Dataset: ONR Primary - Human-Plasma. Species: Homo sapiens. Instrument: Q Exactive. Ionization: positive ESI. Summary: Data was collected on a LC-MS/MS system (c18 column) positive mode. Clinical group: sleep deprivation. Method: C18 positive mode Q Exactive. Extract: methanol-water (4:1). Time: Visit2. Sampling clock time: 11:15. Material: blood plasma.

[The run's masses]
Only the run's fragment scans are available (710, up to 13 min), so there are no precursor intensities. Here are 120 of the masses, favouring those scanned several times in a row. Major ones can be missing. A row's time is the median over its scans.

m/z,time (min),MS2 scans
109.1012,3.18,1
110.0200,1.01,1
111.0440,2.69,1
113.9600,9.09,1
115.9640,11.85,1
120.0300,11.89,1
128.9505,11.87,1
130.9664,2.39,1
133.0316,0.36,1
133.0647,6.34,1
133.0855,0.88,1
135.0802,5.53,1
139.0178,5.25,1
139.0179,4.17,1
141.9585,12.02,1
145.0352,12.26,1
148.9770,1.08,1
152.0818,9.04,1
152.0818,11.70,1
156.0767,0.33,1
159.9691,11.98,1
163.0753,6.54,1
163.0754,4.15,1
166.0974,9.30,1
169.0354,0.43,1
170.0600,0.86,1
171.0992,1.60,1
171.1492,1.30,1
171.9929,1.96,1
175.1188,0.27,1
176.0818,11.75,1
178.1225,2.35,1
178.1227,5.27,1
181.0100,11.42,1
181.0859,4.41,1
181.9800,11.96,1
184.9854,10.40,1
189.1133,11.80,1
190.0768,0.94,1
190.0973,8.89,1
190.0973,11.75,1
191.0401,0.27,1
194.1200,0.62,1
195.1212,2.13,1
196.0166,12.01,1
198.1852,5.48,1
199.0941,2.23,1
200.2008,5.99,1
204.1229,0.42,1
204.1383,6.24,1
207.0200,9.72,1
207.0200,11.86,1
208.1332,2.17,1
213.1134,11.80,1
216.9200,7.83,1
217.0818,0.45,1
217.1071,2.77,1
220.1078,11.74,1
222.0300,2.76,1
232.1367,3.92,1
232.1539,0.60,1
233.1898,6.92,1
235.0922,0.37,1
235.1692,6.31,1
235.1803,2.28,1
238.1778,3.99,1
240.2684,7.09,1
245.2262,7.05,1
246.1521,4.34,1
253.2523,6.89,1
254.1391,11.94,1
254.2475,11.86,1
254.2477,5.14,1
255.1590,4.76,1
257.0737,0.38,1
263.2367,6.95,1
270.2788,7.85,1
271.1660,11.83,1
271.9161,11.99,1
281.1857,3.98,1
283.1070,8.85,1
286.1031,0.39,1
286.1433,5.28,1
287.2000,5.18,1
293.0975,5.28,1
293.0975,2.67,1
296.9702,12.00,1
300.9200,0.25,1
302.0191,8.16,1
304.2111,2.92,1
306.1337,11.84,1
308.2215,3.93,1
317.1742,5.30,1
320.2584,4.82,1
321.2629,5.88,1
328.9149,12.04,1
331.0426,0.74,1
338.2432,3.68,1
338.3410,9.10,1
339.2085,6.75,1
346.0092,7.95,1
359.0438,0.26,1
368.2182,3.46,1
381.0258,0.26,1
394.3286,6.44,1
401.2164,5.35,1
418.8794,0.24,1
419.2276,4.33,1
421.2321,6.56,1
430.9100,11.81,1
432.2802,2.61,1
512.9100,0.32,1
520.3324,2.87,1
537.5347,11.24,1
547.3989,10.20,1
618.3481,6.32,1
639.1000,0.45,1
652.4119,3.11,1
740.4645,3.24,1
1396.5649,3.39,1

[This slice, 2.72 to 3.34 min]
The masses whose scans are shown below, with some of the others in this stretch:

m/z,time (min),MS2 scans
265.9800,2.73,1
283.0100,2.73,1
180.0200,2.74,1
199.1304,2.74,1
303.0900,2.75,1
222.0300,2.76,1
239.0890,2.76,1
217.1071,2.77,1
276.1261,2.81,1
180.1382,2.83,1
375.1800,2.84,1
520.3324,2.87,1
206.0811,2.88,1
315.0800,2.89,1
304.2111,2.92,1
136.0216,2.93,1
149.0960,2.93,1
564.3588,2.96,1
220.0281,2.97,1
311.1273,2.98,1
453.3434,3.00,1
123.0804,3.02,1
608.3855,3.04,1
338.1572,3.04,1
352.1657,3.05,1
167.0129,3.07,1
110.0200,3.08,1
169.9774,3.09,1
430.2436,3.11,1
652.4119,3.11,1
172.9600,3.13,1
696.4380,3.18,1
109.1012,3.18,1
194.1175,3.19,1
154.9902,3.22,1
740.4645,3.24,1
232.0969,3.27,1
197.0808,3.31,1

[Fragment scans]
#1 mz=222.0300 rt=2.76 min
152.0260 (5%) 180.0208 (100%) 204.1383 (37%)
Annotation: Ion C11H9ClNO2+, likely [M+H]+ of C11H8ClNO2; structure open.
Fragment ions: m/z 152.0260 C8H7ClN+; m/z 180.0208 C9H7ClNO+

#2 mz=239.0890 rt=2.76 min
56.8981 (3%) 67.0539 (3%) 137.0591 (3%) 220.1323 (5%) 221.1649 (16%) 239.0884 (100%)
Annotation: Ion formula probably C10H16NaO5+. This ion alone may not settle the call.

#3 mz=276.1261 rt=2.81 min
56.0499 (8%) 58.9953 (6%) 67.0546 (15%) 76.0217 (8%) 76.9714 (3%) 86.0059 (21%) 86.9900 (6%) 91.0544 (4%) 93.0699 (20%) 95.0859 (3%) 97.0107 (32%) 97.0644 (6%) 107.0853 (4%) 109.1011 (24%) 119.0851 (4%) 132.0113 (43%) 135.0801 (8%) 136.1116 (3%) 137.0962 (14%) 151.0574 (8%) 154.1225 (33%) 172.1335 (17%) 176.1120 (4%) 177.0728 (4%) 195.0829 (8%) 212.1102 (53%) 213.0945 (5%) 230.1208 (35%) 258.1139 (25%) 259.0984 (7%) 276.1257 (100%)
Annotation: Tentatively 2-(7-carboxyheptyl)-1,3-thiazolidine-4-carboxylic acid, O=C(O)CCCCCCCC1NC(C(=O)O)CS1 (C12H21NO4S, [M+H]+). Class: Carboxylic acids and derivatives.
Fragment ions: m/z 56.0499 C3H6N+; m/z 58.9953 C2H3S+; m/z 67.0546 C5H7+; m/z 76.0217 C2H6NS+; m/z 86.0059 C3H4NS+; m/z 86.9900 C3H3OS+; m/z 91.0544 C7H7+; m/z 93.0699 C7H9+; m/z 95.0859 C7H11+; m/z 97.0107 C5H5S+; m/z 97.0644 C6H9O+; m/z 107.0853 C8H11+; m/z 109.1011 C8H13+; m/z 119.0851 C9H11+; m/z 132.0113 C4H6NO2S+; m/z 135.0801 C9H11O+; m/z 136.1116 C9H14N+; m/z 137.0962 C9H13O+; m/z 151.0574 C9H11S+; m/z 154.1225 C9H16NO+; m/z 172.1335 C9H18NO2+; m/z 177.0728 C11H13S+; m/z 195.0829 C11H15OS+; m/z 212.1102 C11H18NOS+; m/z 213.0945 C11H17O2S+; m/z 230.1208 C11H20NO2S+; m/z 276.1257 precursor
Possible structures for C12H21NO4S [M+H]+ (probability): 2-(7-carboxyheptyl)-1,3-thiazolidine-4-carboxylic acid, O=C(O)CCCCCCCC1NC(C(=O)O)CS1 (0.67); not listed (0.33)

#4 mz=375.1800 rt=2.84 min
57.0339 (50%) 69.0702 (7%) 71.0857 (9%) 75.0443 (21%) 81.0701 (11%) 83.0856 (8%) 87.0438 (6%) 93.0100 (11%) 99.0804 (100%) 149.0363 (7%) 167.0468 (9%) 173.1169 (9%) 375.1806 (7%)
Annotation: Fragments with one fitting formula: 173.1169 C9H17O3+, 99.0804 C6H11O+, 87.0438 C4H7O2+, 83.0856 C6H11+, 81.0701 C6H9+, 75.0443 C3H7O2+, 71.0857 C5H11+, 69.0702 C5H9+, 57.0339 C3H5O+.

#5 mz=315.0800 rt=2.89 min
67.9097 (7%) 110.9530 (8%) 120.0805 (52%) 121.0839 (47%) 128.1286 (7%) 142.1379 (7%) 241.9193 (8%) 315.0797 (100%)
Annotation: Ion formula C10H16N2NaO8+; adduct and structure open. This ion alone may not settle the call.

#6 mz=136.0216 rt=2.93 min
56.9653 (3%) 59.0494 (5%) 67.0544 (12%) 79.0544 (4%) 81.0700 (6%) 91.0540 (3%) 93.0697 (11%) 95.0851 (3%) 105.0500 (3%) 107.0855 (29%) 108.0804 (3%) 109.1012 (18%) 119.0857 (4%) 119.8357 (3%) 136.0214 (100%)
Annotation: No confident match or formula.

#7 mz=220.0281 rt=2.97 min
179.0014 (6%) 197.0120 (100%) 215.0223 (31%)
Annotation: Likely metal adduct ion.

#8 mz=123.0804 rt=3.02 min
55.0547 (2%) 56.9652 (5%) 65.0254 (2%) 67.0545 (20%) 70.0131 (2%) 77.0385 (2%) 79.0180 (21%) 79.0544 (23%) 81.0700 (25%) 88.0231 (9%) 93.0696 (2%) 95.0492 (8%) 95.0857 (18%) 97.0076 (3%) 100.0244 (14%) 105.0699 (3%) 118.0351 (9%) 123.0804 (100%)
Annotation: Ion C8H11O+, likely [M+H]+ of C8H10O; structure open.
Fragment ions: m/z 55.0547 C4H7+; m/z 67.0545 C5H7+; m/z 77.0385 C6H5+; m/z 79.0180 C5H3O+; m/z 79.0544 C6H7+; m/z 81.0700 C6H9+; m/z 93.0696 C7H9+; m/z 95.0492 C6H7O+; m/z 95.0857 C7H11+; m/z 105.0699 C8H9+; m/z 123.0804 precursor

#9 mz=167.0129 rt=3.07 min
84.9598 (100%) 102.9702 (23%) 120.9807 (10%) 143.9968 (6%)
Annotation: Likely inorganic or metal-containing ion.

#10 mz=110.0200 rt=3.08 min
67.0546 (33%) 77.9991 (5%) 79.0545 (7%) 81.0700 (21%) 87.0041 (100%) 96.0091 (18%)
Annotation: Unknown.

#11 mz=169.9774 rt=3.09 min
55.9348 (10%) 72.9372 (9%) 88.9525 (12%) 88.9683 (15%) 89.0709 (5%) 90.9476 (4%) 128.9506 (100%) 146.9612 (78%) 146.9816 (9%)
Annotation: Likely inorganic or metal-containing ion.

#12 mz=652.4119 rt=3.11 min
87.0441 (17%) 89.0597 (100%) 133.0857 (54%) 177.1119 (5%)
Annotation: [M+NH4]+ of C28H58O15, probably HO-PEG14-OH, OCCOCCOCCOCCOCCOCCOCCOCCOCCOCCOCCOCCOCCOCCO. Class: Organooxygen compounds.
Fragment ions: m/z 87.0441 C4H7O2+; m/z 89.0597 C4H9O2+ (piece *CCOCCO); m/z 133.0857 C6H13O3+ (piece *CCOCCOCCO); m/z 177.1119 C8H17O4+ (piece *CCOCCOCCOCCO)
Possible structures for C28H58O15 [M+NH4]+ (probability): HO-PEG14-OH, OCCOCCOCCOCCOCCOCCOCCOCCOCCOCCOCCOCCOCCOCCO (0.86); not listed (0.14)

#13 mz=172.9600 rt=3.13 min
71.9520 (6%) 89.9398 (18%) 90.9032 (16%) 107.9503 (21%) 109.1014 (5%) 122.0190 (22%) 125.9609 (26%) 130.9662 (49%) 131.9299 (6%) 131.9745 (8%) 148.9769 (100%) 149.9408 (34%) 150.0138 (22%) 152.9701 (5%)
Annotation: Likely inorganic or metal-containing ion.

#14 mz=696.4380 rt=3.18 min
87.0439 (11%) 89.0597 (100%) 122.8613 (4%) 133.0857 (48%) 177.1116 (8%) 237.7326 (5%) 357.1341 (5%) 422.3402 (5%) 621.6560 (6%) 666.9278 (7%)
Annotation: [M+NH4]+ of C30H62O16, probably HO-PEG15-OH, OCCOCCOCCOCCOCCOCCOCCOCCOCCOCCOCCOCCOCCOCCOCCO. Class: Organooxygen compounds.
Fragment ions: m/z 87.0439 C4H7O2+; m/z 89.0597 C4H9O2+ (piece *CCOCCO); m/z 133.0857 C6H13O3+ (piece *CCOCCOCCO); m/z 177.1116 C8H17O4+ (piece *CCOCCOCCOCCO); m/z 357.1341 C20H21O6+
Possible structures for C30H62O16 [M+NH4]+ (probability): HO-PEG15-OH, OCCOCCOCCOCCOCCOCCOCCOCCOCCOCCOCCOCCOCCOCCOCCO (0.87); not listed (0.13)

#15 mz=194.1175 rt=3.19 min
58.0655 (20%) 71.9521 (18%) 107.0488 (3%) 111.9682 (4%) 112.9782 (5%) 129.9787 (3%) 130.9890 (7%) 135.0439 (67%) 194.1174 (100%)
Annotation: Ion C11H16NO2+, likely [M]+ of C11H16NO2; structure open.
Fragment ions: m/z 58.0655 C3H8N+; m/z 107.0488 C7H7O+; m/z 135.0439 C8H7O2+; m/z 194.1174 precursor
Possible structures for C11H16NO2 [M]+ (probability): (4-carboxyphenyl)methyl-trimethylazanium, C[N+](C)(C)Cc1ccc(C(=O)O)cc1 (0.48); (3-carboxyphenyl)methyl-trimethylazanium, C[N+](C)(C)Cc1cccc(C(=O)O)c1 (0.03); not listed (0.49)

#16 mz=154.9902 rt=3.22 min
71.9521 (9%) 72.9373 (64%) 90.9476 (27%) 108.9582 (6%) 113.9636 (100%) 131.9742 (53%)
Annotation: Likely inorganic or metal-containing ion.

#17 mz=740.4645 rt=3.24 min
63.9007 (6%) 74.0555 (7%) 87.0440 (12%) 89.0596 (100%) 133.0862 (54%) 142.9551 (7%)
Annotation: [M+NH4]+ of C32H66O17, probably HO-PEG16-OH, OCCOCCOCCOCCOCCOCCOCCOCCOCCOCCOCCOCCOCCOCCOCCOCCO.
Fragment ions: m/z 87.0440 C4H7O2+; m/z 89.0596 C4H9O2+ (piece *CCOCCO); m/z 133.0862 C6H13O3+ (piece *CCOCCOCCO)
Possible structures for C32H66O17 [M+NH4]+ (probability): HO-PEG16-OH, OCCOCCOCCOCCOCCOCCOCCOCCOCCOCCOCCOCCOCCOCCOCCOCCO (0.82); not listed (0.18)

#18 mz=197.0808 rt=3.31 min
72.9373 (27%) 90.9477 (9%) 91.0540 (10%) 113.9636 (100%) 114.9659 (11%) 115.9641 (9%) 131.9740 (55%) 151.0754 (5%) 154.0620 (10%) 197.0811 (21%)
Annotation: Ion C10H13O4+, likely [M+H]+ of C10H12O4; structure open. Some main peaks are unassigned, so the spectrum may be mixed.

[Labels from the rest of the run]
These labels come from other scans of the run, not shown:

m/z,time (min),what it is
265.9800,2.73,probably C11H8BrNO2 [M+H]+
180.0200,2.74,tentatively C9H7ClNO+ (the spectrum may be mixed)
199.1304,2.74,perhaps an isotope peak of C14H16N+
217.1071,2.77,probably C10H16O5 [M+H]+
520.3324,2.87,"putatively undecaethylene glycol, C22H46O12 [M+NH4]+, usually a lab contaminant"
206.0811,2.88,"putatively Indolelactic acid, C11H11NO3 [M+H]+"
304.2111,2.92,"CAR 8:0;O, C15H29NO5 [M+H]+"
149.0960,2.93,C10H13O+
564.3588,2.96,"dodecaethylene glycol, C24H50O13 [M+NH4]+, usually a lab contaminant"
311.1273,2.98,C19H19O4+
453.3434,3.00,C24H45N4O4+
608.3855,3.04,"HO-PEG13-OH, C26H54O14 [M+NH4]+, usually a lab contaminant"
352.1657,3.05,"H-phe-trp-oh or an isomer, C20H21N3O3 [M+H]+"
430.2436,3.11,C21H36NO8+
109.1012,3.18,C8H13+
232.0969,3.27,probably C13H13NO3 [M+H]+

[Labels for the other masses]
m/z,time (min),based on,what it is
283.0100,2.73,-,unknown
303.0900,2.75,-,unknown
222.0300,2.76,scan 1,probably C11H8ClNO2 [M+H]+
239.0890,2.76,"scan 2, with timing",probably [M+Na]+ of the molecule that gives 217.1071 (C10H16O5)
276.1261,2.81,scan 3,"tentatively 2-(7-carboxyheptyl)-1,3-thiazolidine-4-carboxylic acid, C12H21NO4S [M+H]+"
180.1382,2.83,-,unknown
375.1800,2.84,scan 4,unknown
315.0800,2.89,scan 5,probably C10H16N2NaO8+
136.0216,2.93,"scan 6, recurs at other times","unknown (perhaps background, or a peak's tail)"
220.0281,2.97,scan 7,probably a metal adduct ion
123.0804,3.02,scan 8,probably C8H10O [M+H]+
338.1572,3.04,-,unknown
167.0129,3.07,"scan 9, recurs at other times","probably an inorganic or metal-containing ion (perhaps background, or a peak's tail)"
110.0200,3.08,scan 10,unknown
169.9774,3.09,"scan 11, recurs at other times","probably an inorganic or metal-containing ion (perhaps background, or a peak's tail)"
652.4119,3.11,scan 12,"likely HO-PEG14-OH, C28H58O15 [M+NH4]+, usually a lab contaminant"
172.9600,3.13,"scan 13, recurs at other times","probably an inorganic or metal-containing ion (perhaps background, or a peak's tail)"
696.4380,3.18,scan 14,"likely HO-PEG15-OH, C30H62O16 [M+NH4]+, usually a lab contaminant"
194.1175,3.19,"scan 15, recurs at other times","probably C11H16NO2 [M]+ (perhaps background, or a peak's tail)"
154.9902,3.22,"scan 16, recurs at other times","probably an inorganic or metal-containing ion (perhaps background, or a peak's tail)"
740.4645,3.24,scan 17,"likely HO-PEG16-OH, C32H66O17 [M+NH4]+, usually a lab contaminant"
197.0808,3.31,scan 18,probably C10H12O4 [M+H]+ (the spectrum may be mixed)

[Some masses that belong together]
- At 2.77 min, 2 masses probably come from one molecule, C10H16O5: 217.1071 [M+H]+ and 239.0890 [M+Na]+.